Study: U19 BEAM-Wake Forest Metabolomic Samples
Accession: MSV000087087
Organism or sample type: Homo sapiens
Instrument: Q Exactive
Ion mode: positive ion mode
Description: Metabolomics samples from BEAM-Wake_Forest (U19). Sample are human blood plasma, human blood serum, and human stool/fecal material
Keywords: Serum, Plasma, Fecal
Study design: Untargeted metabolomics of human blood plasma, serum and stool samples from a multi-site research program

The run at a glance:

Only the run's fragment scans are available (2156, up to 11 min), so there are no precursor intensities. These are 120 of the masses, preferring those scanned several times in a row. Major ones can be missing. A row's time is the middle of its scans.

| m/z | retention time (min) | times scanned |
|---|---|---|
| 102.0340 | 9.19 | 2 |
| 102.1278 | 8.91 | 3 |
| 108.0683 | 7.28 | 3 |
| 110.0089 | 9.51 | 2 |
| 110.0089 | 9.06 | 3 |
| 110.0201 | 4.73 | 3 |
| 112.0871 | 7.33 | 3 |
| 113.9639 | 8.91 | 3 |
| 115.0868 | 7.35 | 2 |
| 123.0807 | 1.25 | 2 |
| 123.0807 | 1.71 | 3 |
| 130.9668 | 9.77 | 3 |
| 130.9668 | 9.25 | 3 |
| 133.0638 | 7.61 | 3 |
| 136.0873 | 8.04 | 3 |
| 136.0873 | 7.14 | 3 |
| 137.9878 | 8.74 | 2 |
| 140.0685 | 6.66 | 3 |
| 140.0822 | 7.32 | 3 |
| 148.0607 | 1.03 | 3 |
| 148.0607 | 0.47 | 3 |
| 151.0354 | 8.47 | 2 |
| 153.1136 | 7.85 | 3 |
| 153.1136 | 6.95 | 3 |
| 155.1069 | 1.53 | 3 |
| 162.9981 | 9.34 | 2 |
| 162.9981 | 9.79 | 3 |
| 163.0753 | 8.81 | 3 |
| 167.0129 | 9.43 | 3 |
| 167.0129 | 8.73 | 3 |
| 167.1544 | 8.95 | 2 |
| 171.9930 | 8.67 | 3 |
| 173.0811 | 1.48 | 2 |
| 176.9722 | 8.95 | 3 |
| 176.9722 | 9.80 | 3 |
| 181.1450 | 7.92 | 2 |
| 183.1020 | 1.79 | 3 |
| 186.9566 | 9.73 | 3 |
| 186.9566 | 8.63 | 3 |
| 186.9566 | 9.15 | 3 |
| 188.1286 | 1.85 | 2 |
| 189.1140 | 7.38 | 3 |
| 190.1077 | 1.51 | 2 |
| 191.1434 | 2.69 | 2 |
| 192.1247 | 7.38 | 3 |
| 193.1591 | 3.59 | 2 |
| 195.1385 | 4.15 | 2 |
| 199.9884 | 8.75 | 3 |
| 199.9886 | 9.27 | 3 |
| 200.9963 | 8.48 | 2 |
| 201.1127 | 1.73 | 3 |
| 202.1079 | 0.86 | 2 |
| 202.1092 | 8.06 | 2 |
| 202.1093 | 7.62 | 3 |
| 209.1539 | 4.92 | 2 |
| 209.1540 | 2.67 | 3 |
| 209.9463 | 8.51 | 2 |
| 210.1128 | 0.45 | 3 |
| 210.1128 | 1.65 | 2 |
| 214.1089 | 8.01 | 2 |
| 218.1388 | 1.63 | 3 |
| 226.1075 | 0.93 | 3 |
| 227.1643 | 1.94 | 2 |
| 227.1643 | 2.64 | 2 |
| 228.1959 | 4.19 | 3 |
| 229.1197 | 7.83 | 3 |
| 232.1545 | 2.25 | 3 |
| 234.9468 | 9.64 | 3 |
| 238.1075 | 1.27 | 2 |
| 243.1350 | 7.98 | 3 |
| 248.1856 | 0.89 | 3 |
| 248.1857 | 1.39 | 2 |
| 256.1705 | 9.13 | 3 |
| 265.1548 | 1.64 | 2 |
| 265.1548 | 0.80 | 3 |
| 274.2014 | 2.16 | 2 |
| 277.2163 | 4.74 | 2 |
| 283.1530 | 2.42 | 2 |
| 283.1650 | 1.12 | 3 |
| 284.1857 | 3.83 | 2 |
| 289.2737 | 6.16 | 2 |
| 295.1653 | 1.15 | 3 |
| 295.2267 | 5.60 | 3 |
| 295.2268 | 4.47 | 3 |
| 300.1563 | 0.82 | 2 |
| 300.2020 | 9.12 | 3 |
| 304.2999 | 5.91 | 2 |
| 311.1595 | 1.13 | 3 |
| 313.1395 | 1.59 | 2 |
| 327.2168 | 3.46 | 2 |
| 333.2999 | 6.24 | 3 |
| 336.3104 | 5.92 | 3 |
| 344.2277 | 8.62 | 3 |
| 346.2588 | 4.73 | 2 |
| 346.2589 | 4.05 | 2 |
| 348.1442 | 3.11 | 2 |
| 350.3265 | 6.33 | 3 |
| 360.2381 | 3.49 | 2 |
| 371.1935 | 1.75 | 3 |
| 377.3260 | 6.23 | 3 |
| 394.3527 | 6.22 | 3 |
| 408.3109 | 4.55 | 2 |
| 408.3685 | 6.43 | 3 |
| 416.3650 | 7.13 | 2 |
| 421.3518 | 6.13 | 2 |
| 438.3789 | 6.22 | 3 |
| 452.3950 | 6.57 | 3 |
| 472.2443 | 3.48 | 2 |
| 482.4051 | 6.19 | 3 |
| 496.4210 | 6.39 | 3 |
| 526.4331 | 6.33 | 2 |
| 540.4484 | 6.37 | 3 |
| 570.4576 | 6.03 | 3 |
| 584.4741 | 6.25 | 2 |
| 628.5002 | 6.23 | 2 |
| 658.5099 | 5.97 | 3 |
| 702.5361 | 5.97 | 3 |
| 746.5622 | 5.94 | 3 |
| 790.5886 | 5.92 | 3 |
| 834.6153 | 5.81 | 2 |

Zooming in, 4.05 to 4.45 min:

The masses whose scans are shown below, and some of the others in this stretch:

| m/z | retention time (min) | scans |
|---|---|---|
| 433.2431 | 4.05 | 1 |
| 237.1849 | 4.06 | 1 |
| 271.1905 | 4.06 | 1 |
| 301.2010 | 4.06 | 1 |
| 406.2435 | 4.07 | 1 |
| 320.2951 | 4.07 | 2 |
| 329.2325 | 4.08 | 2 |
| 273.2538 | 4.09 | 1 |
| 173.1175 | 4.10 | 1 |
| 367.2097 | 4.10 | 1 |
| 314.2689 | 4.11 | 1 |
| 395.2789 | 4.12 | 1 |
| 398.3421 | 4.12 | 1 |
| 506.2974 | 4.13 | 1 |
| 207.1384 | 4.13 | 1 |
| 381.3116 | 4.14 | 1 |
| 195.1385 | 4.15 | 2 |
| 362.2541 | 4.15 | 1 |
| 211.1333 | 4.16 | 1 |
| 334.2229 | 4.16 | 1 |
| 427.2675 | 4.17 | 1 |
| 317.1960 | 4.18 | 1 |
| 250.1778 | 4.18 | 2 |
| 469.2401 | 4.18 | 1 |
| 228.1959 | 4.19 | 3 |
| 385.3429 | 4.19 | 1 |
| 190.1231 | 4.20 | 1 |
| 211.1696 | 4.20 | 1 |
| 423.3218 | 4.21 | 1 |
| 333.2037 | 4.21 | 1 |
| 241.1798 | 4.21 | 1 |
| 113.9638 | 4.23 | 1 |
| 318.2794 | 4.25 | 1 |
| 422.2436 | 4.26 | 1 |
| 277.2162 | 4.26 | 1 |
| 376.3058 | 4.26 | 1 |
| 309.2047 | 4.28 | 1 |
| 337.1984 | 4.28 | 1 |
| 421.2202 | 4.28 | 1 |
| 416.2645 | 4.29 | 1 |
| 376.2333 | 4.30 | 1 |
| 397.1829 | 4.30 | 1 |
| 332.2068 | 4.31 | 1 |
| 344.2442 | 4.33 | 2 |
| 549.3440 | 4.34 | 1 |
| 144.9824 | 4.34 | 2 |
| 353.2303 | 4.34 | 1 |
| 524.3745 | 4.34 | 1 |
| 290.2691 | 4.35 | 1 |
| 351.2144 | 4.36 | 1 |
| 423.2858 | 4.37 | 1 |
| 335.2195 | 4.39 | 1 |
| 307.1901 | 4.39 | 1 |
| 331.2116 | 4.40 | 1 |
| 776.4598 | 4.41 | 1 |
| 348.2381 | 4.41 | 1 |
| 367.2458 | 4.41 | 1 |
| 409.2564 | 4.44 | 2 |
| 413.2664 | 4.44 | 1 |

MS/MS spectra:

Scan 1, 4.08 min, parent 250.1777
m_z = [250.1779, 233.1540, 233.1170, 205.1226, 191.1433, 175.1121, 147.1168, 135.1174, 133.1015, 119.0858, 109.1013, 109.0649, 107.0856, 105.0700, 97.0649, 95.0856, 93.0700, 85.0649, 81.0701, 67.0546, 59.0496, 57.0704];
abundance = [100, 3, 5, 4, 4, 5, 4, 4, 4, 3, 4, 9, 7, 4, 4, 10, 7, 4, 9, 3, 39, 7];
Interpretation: [M+Na]+ of C13H25NO2; a weak lead is 13-aminotridec-8-enoic acid, NCCCCC=CCCCCCCC(=O)O or something close to it. This ion alone may not settle the call. (p = 0.62).
Fragment ions:
- 57.0704: C4H9+
- 59.0496: C3H7O+
- 67.0546: C5H7+
- 81.0701: C6H9+
- 85.0649: C5H9O+
- 93.0700: C7H9+
- 95.0856: C7H11+
- 97.0649: C6H9O+
- 105.0700: C8H9+
- 107.0856: C8H11+
- 109.0649: C7H9O+
- 109.1013: C8H13+
- 119.0858: C9H11+
- 133.1015: C10H13+
- 135.1174: C10H15+
- 147.1168: C11H15+
- 191.1433: C13H19O+
- 250.1779: C13H25NNaO2+ precursor

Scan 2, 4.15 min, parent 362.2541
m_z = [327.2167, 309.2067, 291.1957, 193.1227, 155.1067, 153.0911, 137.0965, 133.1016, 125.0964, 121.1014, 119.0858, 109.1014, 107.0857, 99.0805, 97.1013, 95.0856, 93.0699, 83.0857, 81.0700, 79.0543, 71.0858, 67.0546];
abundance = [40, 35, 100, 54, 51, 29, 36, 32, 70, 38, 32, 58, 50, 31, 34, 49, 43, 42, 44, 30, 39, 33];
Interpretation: Likely formula C18H32O6 ([M+NH4]+, ion C18H36NO6+). (p = 0.97).
Fragment ions:
- 67.0546: C5H7+
- 71.0858: C5H11+
- 79.0543: C6H7+
- 81.0700: C6H9+
- 83.0857: C6H11+
- 93.0699: C7H9+
- 95.0856: C7H11+
- 97.1013: C7H13+
- 99.0805: C6H11O+
- 107.0857: C8H11+
- 109.1014: C8H13+
- 119.0858: C9H11+
- 121.1014: C9H13+
- 125.0964: C8H13O+
- 133.1016: C10H13+
- 137.0965: C9H13O+
- 153.0911: C9H13O2+
- 155.1067: C9H15O2+
- 193.1227: C12H17O2+
- 291.1957: C18H27O3+
- 309.2067: C18H29O4+
- 327.2167: C18H31O5+

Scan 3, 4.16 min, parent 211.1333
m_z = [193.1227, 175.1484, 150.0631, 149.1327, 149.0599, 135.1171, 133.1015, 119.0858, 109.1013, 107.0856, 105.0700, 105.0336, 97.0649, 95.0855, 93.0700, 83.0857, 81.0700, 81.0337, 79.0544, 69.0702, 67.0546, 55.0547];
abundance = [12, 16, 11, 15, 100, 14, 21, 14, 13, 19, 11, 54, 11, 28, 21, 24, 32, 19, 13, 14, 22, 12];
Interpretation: Ion formula C12H19O3+; adduct and structure open. (p = 1.00).
Fragment ions:
- 55.0547: C4H7+
- 67.0546: C5H7+
- 69.0702: C5H9+
- 79.0544: C6H7+
- 81.0337: C5H5O+
- 81.0700: C6H9+
- 83.0857: C6H11+
- 93.0700: C7H9+
- 95.0855: C7H11+
- 97.0649: C6H9O+
- 105.0336: C7H5O+
- 105.0700: C8H9+
- 107.0856: C8H11+
- 109.1013: C8H13+
- 119.0858: C9H11+
- 133.1015: C10H13+
- 135.1171: C10H15+
- 149.0599: C9H9O2+
- 149.1327: C11H17+
- 193.1227: C12H17O2+

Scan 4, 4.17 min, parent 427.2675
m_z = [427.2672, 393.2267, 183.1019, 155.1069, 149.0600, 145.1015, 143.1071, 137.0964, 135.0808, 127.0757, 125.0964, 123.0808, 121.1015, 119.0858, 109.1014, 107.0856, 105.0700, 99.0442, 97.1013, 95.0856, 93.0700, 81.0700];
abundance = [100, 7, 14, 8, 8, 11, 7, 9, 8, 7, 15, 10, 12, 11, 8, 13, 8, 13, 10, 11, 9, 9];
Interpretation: Likely formula C21H40O7 ([M+Na]+, ion C21H40NaO7+). This ion alone may not settle the call. (p = 0.76).
Fragment ions:
- 81.0700: C6H9+
- 93.0700: C7H9+
- 95.0856: C7H11+
- 97.1013: C7H13+
- 99.0442: C5H7O2+
- 105.0700: C8H9+
- 107.0856: C8H11+
- 109.1014: C8H13+
- 119.0858: C9H11+
- 121.1015: C9H13+
- 123.0808: C8H11O+
- 125.0964: C8H13O+
- 127.0757: C7H11O2+
- 135.0808: C9H11O+
- 137.0964: C9H13O+
- 143.1071: C8H15O2+
- 145.1015: C11H13+
- 149.0600: C9H9O2+
- 155.1069: C9H15O2+
- 183.1019: C10H15O3+
- 427.2672: C21H40NaO7+ precursor

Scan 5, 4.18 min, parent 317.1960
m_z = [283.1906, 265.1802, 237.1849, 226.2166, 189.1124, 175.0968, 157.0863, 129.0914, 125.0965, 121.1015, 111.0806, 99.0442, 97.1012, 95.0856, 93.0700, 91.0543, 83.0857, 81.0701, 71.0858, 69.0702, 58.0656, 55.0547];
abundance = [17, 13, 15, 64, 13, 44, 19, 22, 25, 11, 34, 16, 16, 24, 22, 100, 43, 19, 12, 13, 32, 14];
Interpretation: Likely formula C16H28O6 ([M+H]+, ion C16H29O6+). (p = 0.88).
Fragment ions:
- 55.0547: C4H7+
- 69.0702: C5H9+
- 71.0858: C5H11+
- 81.0701: C6H9+
- 83.0857: C6H11+
- 91.0543: C7H7+
- 93.0700: C7H9+
- 95.0856: C7H11+
- 97.1012: C7H13+
- 99.0442: C5H7O2+
- 111.0806: C7H11O+
- 121.1015: C9H13+
- 125.0965: C8H13O+
- 129.0914: C7H13O2+
- 157.0863: C8H13O3+
- 175.0968: C8H15O4+
- 189.1124: C9H17O4+
- 237.1849: C15H25O2+

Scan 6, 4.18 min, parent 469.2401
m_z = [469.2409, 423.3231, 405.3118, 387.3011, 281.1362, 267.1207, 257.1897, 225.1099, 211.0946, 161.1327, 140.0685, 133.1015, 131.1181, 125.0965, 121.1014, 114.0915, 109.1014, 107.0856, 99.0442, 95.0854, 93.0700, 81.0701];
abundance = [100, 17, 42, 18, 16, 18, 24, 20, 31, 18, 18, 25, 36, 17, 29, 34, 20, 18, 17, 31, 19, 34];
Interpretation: Likely formula C22H38O9 ([M+Na]+, ion C22H38NaO9+). This scan alone may not settle the call. (p = 0.75).
Fragment ions:
- 81.0701: C6H9+
- 93.0700: C7H9+
- 95.0854: C7H11+
- 99.0442: C5H7O2+
- 107.0856: C8H11+
- 109.1014: C8H13+
- 121.1014: C9H13+
- 125.0965: C8H13O+
- 133.1015: C10H13+
- 161.1327: C12H17+
- 211.0946: C9H16NaO4+
- 225.1099: C10H18NaO4+
- 257.1897: C18H25O+
- 267.1207: C12H20NaO5+
- 281.1362: C13H22NaO5+
- 469.2409: C22H38NaO9+ precursor

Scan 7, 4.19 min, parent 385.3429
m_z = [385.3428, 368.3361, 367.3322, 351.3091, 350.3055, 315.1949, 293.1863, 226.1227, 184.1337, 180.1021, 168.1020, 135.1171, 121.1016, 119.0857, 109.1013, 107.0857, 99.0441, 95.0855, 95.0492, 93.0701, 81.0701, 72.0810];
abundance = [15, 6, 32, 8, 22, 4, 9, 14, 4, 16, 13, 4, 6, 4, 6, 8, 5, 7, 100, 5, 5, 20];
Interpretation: Likely formula C22H44N2O3 ([M+H]+, ion C22H45N2O3+). This scan alone may not settle the call. (p = 0.91).
Fragment ions:
- 72.0810: C4H10N+
- 81.0701: C6H9+
- 93.0701: C7H9+
- 95.0492: C6H7O+
- 95.0855: C7H11+
- 99.0441: C5H7O2+
- 107.0857: C8H11+
- 109.1013: C8H13+
- 119.0857: C9H11+
- 121.1016: C9H13+
- 168.1020: C9H14NO2+
- 180.1021: C10H14NO2+
- 184.1337: C10H18NO2+
- 350.3055: C22H40NO2+
- 367.3322: C22H43N2O2+
- 385.3428: C22H45N2O3+ precursor

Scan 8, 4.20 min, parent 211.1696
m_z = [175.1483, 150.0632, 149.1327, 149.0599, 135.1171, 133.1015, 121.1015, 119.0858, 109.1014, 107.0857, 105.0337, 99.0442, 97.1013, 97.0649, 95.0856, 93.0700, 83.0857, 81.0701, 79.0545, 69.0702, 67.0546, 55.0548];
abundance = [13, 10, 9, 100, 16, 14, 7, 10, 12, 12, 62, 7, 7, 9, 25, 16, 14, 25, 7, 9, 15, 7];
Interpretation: Likely formula C13H22O2 ([M+H]+, ion C13H23O2+).

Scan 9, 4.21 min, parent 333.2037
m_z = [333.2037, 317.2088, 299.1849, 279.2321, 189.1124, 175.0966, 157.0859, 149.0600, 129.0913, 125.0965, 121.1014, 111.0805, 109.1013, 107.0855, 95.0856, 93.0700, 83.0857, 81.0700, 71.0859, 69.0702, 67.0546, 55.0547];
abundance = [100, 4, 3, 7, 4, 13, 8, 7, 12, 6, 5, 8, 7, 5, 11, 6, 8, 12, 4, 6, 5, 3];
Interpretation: Ion formula C18H30NaO4+; adduct and structure open. This ion alone may not settle the call. (p = 0.97).
Fragment ions:
- 55.0547: C4H7+
- 67.0546: C5H7+
- 69.0702: C5H9+
- 71.0859: C5H11+
- 81.0700: C6H9+
- 83.0857: C6H11+
- 93.0700: C7H9+
- 95.0856: C7H11+
- 107.0855: C8H11+
- 109.1013: C8H13+
- 111.0805: C7H11O+
- 121.1014: C9H13+
- 125.0965: C8H13O+
- 129.0913: C7H13O2+
- 149.0600: C9H9O2+
- 157.0859: C8H13O3+
- 175.0966: C8H15O4+
- 189.1124: C9H17O4+
- 333.2037: C18H30NaO4+ precursor

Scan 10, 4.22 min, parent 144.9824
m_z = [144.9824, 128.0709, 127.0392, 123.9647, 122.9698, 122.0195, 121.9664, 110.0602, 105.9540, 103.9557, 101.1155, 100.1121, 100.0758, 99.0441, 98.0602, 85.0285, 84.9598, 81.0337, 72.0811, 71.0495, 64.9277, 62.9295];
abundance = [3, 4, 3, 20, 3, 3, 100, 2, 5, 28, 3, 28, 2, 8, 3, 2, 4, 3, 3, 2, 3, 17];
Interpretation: Likely inorganic or metal-containing ion. This scan alone may not settle the call. (p = 0.78)

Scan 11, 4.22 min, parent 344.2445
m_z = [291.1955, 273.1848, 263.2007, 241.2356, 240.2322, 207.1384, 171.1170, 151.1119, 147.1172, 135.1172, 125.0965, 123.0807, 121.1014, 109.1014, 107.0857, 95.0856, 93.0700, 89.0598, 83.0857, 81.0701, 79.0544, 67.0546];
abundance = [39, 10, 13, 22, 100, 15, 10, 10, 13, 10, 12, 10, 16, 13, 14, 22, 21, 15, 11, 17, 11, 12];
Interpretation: Ion formula C18H34NO5+; adduct and structure open. (p = 0.93).
Fragment ions:
- 67.0546: C5H7+
- 79.0544: C6H7+
- 81.0701: C6H9+
- 83.0857: C6H11+
- 93.0700: C7H9+
- 95.0856: C7H11+
- 107.0857: C8H11+
- 109.1014: C8H13+
- 121.1014: C9H13+
- 123.0807: C8H11O+
- 125.0965: C8H13O+
- 135.1172: C10H15+
- 147.1172: C11H15+
- 151.1119: C10H15O+
- 171.1170: C13H15+
- 240.2322: C15H30NO+
- 263.2007: C17H27O2+
- 273.1848: C18H25O2+
- 291.1955: C18H27O3+

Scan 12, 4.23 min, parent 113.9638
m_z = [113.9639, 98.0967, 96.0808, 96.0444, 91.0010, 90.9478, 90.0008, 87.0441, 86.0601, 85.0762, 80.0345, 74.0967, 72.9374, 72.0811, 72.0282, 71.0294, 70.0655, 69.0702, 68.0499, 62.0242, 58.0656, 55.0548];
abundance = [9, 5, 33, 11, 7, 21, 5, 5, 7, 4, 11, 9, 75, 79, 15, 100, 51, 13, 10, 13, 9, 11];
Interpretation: Unknown.

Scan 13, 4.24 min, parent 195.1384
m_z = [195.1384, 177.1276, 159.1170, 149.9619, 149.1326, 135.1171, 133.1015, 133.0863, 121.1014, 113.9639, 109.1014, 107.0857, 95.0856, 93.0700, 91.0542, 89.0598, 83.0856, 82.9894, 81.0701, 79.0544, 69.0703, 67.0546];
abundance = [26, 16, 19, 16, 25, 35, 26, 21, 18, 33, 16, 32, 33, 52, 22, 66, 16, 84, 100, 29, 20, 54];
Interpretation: Ion formula C12H19O2+; adduct and structure open. (p = 0.99).
Fragment ions:
- 67.0546: C5H7+
- 69.0703: C5H9+
- 79.0544: C6H7+
- 81.0701: C6H9+
- 83.0856: C6H11+
- 91.0542: C7H7+
- 93.0700: C7H9+
- 95.0856: C7H11+
- 107.0857: C8H11+
- 109.1014: C8H13+
- 121.1014: C9H13+
- 133.1015: C10H13+
- 135.1171: C10H15+
- 149.1326: C11H17+
- 159.1170: C12H15+
- 177.1276: C12H17O+
- 195.1384: C12H19O2+ precursor

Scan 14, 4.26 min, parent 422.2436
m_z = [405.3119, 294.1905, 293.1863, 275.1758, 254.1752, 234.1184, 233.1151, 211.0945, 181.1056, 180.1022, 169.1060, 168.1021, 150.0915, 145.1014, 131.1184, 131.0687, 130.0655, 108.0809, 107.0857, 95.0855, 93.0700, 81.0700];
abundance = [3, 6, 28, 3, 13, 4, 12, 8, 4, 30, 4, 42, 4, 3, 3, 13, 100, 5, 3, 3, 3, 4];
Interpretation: Likely formula C25H31N3O3 ([M+H]+, ion C25H32N3O3+). (p = 0.87).
Fragment ions:
- 81.0700: C6H9+
- 108.0809: C7H10N+
- 130.0655: C9H8N+
- 168.1021: C9H14NO2+
- 180.1022: C10H14NO2+
- 254.1752: C14H24NO3+
- 293.1863: C16H25N2O3+

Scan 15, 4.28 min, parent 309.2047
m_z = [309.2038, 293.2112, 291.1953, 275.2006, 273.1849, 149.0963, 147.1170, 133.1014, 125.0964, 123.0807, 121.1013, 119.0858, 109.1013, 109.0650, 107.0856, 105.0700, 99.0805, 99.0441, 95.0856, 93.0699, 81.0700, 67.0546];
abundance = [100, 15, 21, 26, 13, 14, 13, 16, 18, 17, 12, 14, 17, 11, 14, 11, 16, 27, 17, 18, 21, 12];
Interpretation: Mass differences fit H2O to 291.1953, 2 H2O to 273.1849. Low-mass fragments fit 149.0963 C10H13O+, 147.1170 C11H15+, 133.1014 C10H13+, 125.0964 C8H13O+, 123.0807 C8H11O+, 121.1013 C9H13+, 119.0858 C9H11+, 109.1013 C8H13+, 109.0650 C7H9O+, 107.0856 C8H11+, 105.0700 C8H9+, 99.0805 C6H11O+, 99.0441 C5H7O2+, 95.0856 C7H11+, 93.0699 C7H9+, 81.0700 C6H9+, 67.0546 C5H7+.

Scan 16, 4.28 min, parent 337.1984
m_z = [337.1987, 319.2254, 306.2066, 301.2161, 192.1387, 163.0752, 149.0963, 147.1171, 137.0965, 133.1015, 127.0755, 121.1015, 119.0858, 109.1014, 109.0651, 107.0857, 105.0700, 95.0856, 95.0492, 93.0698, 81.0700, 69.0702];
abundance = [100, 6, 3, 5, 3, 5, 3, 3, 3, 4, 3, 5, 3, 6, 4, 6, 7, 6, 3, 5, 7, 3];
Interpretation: Likely formula C17H30O5 ([M+Na]+, ion C17H30NaO5+). This ion alone may not settle the call. (p = 0.79).
Fragment ions:
- 69.0702: C5H9+
- 81.0700: C6H9+
- 93.0698: C7H9+
- 95.0492: C6H7O+
- 95.0856: C7H11+
- 105.0700: C8H9+
- 107.0857: C8H11+
- 109.0651: C7H9O+
- 109.1014: C8H13+
- 119.0858: C9H11+
- 121.1015: C9H13+
- 127.0755: C7H11O2+
- 133.1015: C10H13+
- 137.0965: C9H13O+
- 147.1171: C11H15+
- 149.0963: C10H13O+
- 163.0752: C10H11O2+
- 337.1987: C17H30NaO5+ precursor

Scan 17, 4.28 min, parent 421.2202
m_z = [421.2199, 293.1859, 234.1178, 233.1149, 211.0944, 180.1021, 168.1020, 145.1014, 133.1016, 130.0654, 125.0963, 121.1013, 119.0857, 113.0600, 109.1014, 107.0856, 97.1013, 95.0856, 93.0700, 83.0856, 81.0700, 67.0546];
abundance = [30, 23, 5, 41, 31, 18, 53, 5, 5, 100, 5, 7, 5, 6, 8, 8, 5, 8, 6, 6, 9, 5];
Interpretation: Likely formula C21H34O7 ([M+Na]+, ion C21H34NaO7+). Some main peaks are unassigned, so the spectrum may be mixed.

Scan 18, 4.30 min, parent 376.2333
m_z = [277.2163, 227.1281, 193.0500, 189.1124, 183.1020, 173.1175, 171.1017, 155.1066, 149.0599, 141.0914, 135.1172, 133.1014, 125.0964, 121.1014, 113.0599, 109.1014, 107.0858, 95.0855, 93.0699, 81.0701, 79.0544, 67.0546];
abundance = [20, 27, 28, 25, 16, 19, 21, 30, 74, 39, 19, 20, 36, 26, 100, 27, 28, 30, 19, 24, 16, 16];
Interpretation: Ion formula probably C18H34NO7+. This scan alone may not settle the call. (p = 0.79).
Fragment ions:
- 67.0546: C5H7+
- 79.0544: C6H7+
- 81.0701: C6H9+
- 93.0699: C7H9+
- 95.0855: C7H11+
- 107.0858: C8H11+
- 109.1014: C8H13+
- 113.0599: C6H9O2+
- 121.1014: C9H13+
- 125.0964: C8H13O+
- 133.1014: C10H13+
- 135.1172: C10H15+
- 141.0914: C8H13O2+
- 149.0599: C9H9O2+
- 155.1066: C9H15O2+
- 171.1017: C9H15O3+
- 173.1175: C9H17O3+
- 183.1020: C10H15O3+
- 189.1124: C9H17O4+
- 193.0500: C10H9O4+
- 227.1281: C12H19O4+

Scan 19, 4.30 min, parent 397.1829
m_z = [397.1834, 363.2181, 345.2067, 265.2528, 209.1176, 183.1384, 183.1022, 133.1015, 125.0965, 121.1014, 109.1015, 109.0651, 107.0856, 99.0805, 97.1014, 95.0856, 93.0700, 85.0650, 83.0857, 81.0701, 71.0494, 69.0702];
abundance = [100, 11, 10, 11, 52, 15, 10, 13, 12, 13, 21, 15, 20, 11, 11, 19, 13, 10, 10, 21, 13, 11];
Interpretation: Tentatively C=C(C)C(=O)OCCOCCOCCOCCOCCOC(=O)C(=C)C (C18H30O8, [M+Na]+). This ion alone may not settle the call. (p = 0.61).
Fragment ions:
- 69.0702: C5H9+
- 71.0494: C4H7O+
- 81.0701: C6H9+
- 83.0857: C6H11+
- 85.0650: C5H9O+
- 93.0700: C7H9+
- 95.0856: C7H11+
- 97.1014: C7H13+
- 99.0805: C6H11O+
- 107.0856: C8H11+
- 109.0651: C7H9O+
- 109.1015: C8H13+
- 121.1014: C9H13+
- 125.0965: C8H13O+
- 133.1015: C10H13+
- 183.1022: C10H15O3+
- 183.1384: C11H19O2+
- 209.1176: C12H17O3+
- 397.1834: C18H30NaO8+ precursor

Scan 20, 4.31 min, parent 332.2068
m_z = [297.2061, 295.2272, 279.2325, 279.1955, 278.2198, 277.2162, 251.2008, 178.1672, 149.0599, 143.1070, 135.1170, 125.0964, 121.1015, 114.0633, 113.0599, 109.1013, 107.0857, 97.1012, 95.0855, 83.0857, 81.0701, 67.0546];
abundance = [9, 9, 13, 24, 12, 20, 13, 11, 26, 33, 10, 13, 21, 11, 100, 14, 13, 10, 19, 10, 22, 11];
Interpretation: Ion formula probably C16H30NO6+. This scan alone may not settle the call. (p = 0.78).
Fragment ions:
- 67.0546: C5H7+
- 81.0701: C6H9+
- 83.0857: C6H11+
- 95.0855: C7H11+
- 97.1012: C7H13+
- 107.0857: C8H11+
- 109.1013: C8H13+
- 113.0599: C6H9O2+
- 121.1015: C9H13+
- 125.0964: C8H13O+
- 135.1170: C10H15+
- 143.1070: C8H15O2+
- 149.0599: C9H9O2+

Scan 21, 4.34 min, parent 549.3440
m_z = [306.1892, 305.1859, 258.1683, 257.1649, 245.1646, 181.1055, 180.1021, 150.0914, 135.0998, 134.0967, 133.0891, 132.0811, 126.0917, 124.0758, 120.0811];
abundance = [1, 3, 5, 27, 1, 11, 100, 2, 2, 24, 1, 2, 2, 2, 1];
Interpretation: Formula candidates: C32H45N4O4+, score 0.20. Low-mass fragments fit 134.0967 C9H12N+.

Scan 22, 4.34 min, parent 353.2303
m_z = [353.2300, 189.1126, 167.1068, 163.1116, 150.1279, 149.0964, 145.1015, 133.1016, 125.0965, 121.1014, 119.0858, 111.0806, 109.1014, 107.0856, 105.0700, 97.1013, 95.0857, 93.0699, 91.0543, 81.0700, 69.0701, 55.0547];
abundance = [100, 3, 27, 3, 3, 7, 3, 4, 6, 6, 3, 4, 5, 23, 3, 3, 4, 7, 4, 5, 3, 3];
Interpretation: A weak lead: FA 18:1;O3, C18H34O5, [M+Na]+. This scan alone may not settle the call. (p = 0.55).
Fragment ions:
- 55.0547: C4H7+
- 69.0701: C5H9+
- 81.0700: C6H9+
- 91.0543: C7H7+
- 93.0699: C7H9+
- 95.0857: C7H11+
- 97.1013: C7H13+
- 105.0700: C8H9+
- 107.0856: C8H11+
- 109.1014: C8H13+
- 111.0806: C7H11O+
- 119.0858: C9H11+
- 121.1014: C9H13+
- 125.0965: C8H13O+
- 133.1016: C10H13+
- 145.1015: C11H13+
- 149.0964: C10H13O+
- 163.1116: C11H15O+
- 167.1068: C10H15O2+
- 189.1126: C9H17O4+
- 353.2300: C18H34NaO5+ precursor

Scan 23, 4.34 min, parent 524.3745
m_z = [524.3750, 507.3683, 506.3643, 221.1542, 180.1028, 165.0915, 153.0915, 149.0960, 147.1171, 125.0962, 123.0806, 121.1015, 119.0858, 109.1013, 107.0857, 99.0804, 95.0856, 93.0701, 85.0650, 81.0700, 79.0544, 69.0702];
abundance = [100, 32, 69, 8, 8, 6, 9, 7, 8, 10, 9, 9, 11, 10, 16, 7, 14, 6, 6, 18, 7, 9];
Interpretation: Ion formula probably C33H50NO4+. This scan alone may not settle the call. (p = 0.77).
Fragment ions:
- 69.0702: C5H9+
- 79.0544: C6H7+
- 81.0700: C6H9+
- 85.0650: C5H9O+
- 93.0701: C7H9+
- 95.0856: C7H11+
- 99.0804: C6H11O+
- 107.0857: C8H11+
- 109.1013: C8H13+
- 119.0858: C9H11+
- 121.1015: C9H13+
- 123.0806: C8H11O+
- 125.0962: C8H13O+
- 147.1171: C11H15+
- 149.0960: C10H13O+
- 153.0915: C9H13O2+
- 165.0915: C10H13O2+
- 180.1028: C10H14NO2+
- 221.1542: C14H21O2+
- 506.3643: C33H48NO3+
- 524.3750: C33H50NO4+ precursor

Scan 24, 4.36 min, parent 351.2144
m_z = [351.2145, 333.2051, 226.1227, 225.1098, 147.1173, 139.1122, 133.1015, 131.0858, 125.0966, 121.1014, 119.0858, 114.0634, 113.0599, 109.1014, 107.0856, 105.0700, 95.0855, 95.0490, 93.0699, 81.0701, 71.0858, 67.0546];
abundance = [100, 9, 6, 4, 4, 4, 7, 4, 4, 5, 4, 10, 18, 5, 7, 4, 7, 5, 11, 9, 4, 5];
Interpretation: Ion formula probably C18H32NaO5+. This ion alone may not settle the call. (p = 0.58).
Fragment ions:
- 67.0546: C5H7+
- 71.0858: C5H11+
- 81.0701: C6H9+
- 93.0699: C7H9+
- 95.0490: C6H7O+
- 95.0855: C7H11+
- 105.0700: C8H9+
- 107.0856: C8H11+
- 109.1014: C8H13+
- 113.0599: C6H9O2+
- 119.0858: C9H11+
- 121.1014: C9H13+
- 125.0966: C8H13O+
- 131.0858: C10H11+
- 133.1015: C10H13+
- 139.1122: C9H15O+
- 147.1173: C11H15+
- 225.1098: C10H18NaO4+
- 333.2051: C18H30NaO4+
- 351.2145: C18H32NaO5+ precursor

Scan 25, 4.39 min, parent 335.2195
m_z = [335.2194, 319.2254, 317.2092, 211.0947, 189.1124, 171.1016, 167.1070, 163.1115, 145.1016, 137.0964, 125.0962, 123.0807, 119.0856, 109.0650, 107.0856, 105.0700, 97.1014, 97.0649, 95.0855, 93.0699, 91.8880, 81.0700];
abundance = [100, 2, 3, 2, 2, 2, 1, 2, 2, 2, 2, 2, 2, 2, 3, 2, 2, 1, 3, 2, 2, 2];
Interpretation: Ion formula probably C18H32NaO4+. (p = 0.59).
Fragment ions:
- 81.0700: C6H9+
- 93.0699: C7H9+
- 95.0855: C7H11+
- 97.0649: C6H9O+
- 97.1014: C7H13+
- 105.0700: C8H9+
- 107.0856: C8H11+
- 109.0650: C7H9O+
- 119.0856: C9H11+
- 123.0807: C8H11O+
- 125.0962: C8H13O+
- 137.0964: C9H13O+
- 145.1016: C11H13+
- 163.1115: C11H15O+
- 167.1070: C10H15O2+
- 171.1016: C9H15O3+
- 189.1124: C9H17O4+
- 211.0947: C9H16NaO4+
- 317.2092: C18H30NaO3+
- 335.2194: C18H32NaO4+ precursor

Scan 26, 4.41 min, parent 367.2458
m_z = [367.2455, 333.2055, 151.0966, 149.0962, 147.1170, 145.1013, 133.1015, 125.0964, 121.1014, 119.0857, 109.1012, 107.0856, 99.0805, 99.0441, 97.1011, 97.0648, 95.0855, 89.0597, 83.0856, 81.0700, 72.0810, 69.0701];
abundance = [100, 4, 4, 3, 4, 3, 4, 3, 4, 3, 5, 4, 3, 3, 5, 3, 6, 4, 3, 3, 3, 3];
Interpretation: Ion formula probably C19H36NaO5+. This ion alone may not settle the call. (p = 0.83).
Fragment ions:
- 69.0701: C5H9+
- 81.0700: C6H9+
- 83.0856: C6H11+
- 95.0855: C7H11+
- 97.0648: C6H9O+
- 97.1011: C7H13+
- 99.0441: C5H7O2+
- 99.0805: C6H11O+
- 107.0856: C8H11+
- 109.1012: C8H13+
- 119.0857: C9H11+
- 121.1014: C9H13+
- 125.0964: C8H13O+
- 133.1015: C10H13+
- 145.1013: C11H13+
- 147.1170: C11H15+
- 149.0962: C10H13O+
- 151.0966: C6H15O4+
- 367.2455: C19H36NaO5+ precursor

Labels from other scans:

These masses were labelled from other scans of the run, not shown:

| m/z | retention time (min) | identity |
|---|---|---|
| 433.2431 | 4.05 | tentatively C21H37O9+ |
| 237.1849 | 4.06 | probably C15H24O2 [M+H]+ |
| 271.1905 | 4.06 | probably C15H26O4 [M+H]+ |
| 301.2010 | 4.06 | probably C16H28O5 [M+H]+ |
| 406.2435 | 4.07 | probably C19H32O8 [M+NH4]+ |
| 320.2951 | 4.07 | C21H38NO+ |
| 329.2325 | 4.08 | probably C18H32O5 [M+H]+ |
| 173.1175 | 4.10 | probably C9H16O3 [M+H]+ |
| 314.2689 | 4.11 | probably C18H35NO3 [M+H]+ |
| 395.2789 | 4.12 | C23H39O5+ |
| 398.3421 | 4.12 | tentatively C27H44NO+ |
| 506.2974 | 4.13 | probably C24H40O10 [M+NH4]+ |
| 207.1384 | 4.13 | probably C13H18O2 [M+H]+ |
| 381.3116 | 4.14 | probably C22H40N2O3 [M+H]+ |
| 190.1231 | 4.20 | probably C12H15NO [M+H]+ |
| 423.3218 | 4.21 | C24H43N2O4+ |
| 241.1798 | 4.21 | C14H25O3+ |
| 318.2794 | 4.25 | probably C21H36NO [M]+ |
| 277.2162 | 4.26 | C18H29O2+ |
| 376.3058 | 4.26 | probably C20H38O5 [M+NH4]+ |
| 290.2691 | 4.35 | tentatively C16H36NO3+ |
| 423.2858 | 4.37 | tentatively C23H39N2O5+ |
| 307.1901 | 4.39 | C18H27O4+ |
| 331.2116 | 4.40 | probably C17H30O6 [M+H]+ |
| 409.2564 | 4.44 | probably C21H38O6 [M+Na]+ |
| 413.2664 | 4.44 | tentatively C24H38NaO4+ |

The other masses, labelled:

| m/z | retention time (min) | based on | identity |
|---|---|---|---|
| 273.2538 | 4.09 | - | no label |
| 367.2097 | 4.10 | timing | probably [M+Na]+ of the molecule that gives 362.2541 (C18H32O6) |
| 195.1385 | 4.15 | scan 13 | C12H19O2+ |
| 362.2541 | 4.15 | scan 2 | probably C18H32O6 [M+NH4]+ |
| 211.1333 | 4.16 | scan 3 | C12H19O3+ |
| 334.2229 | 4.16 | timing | probably [M+NH4]+ of the molecule that gives 317.1960 (C16H28O6) |
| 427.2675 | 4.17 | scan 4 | probably C21H40O7 [M+Na]+ |
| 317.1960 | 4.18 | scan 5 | probably C16H28O6 [M+H]+ |
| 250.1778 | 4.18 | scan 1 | tentatively 13-aminotridec-8-enoic acid or an isomer, C13H25NO2 [M+Na]+ |
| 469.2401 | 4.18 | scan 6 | probably C22H38O9 [M+Na]+ |
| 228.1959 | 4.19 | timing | probably [M+H]+ of the molecule that gives 250.1778 (tentatively 13-aminotridec-8-enoic acid or an isomer) |
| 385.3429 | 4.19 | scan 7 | probably C22H44N2O3 [M+H]+ |
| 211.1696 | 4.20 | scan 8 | probably C13H22O2 [M+H]+ |
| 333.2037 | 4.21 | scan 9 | probably C18H30NaO4+ |
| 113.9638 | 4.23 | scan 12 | no label |
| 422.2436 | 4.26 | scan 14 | probably C25H31N3O3 [M+H]+ |
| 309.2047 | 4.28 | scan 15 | no label |
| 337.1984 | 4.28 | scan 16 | probably C17H30O5 [M+Na]+ |
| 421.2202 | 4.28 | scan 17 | probably C21H34O7 [M+Na]+ (the spectrum may be mixed) |
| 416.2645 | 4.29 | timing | probably [M+NH4]+ of the molecule that gives 421.2202 (C21H34O7) |
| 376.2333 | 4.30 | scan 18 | tentatively C18H34NO7+ |
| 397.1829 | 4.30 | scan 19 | tentatively C=C(C)C(=O)OCCOCCOCCOCCOCCOC(=O)C(=C)C, C18H30O8 [M+Na]+, usually a lab contaminant |
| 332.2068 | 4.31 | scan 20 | tentatively C16H30NO6+ |
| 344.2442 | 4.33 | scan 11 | C18H34NO5+ |
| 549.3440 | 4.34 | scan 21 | no label |
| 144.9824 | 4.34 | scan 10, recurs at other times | probably an inorganic or metal-containing ion (perhaps background, or a peak's tail) |
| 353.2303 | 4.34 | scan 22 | tentatively FA 18:1;O3, C18H34O5 [M+Na]+ |
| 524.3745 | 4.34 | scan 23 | tentatively C33H50NO4+ |
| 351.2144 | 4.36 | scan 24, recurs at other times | tentatively C18H32NaO5+ (perhaps background, or a peak's tail) |
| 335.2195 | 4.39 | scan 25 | tentatively C18H32NaO4+ |
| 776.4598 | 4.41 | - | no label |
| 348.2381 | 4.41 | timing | probably [M+NH4]+ of the molecule that gives 331.2116 (C17H30O6) |
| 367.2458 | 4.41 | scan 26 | tentatively C19H36NaO5+ |

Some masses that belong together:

- At 4.15 min, 2 masses probably come from one molecule, C18H32O6: 362.2541 [M+NH4]+ and 367.2097 [M+Na]+.
- At 4.18 min, 2 masses probably come from one molecule, C16H28O6: 317.1960 [M+H]+ and 334.2229 [M+NH4]+.
- At 4.18 min, 2 masses probably come from one molecule, tentatively 13-aminotridec-8-enoic acid or an isomer (C13H25NO2): 250.1778 [M+Na]+ and 228.1959 [M+H]+.
- At 4.28 min, 2 masses probably come from one molecule, C21H34O7: 421.2202 [M+Na]+ and 416.2645 [M+NH4]+.
- At 4.40 min, 2 masses probably come from one molecule, C17H30O6: 331.2116 [M+H]+ and 348.2381 [M+NH4]+.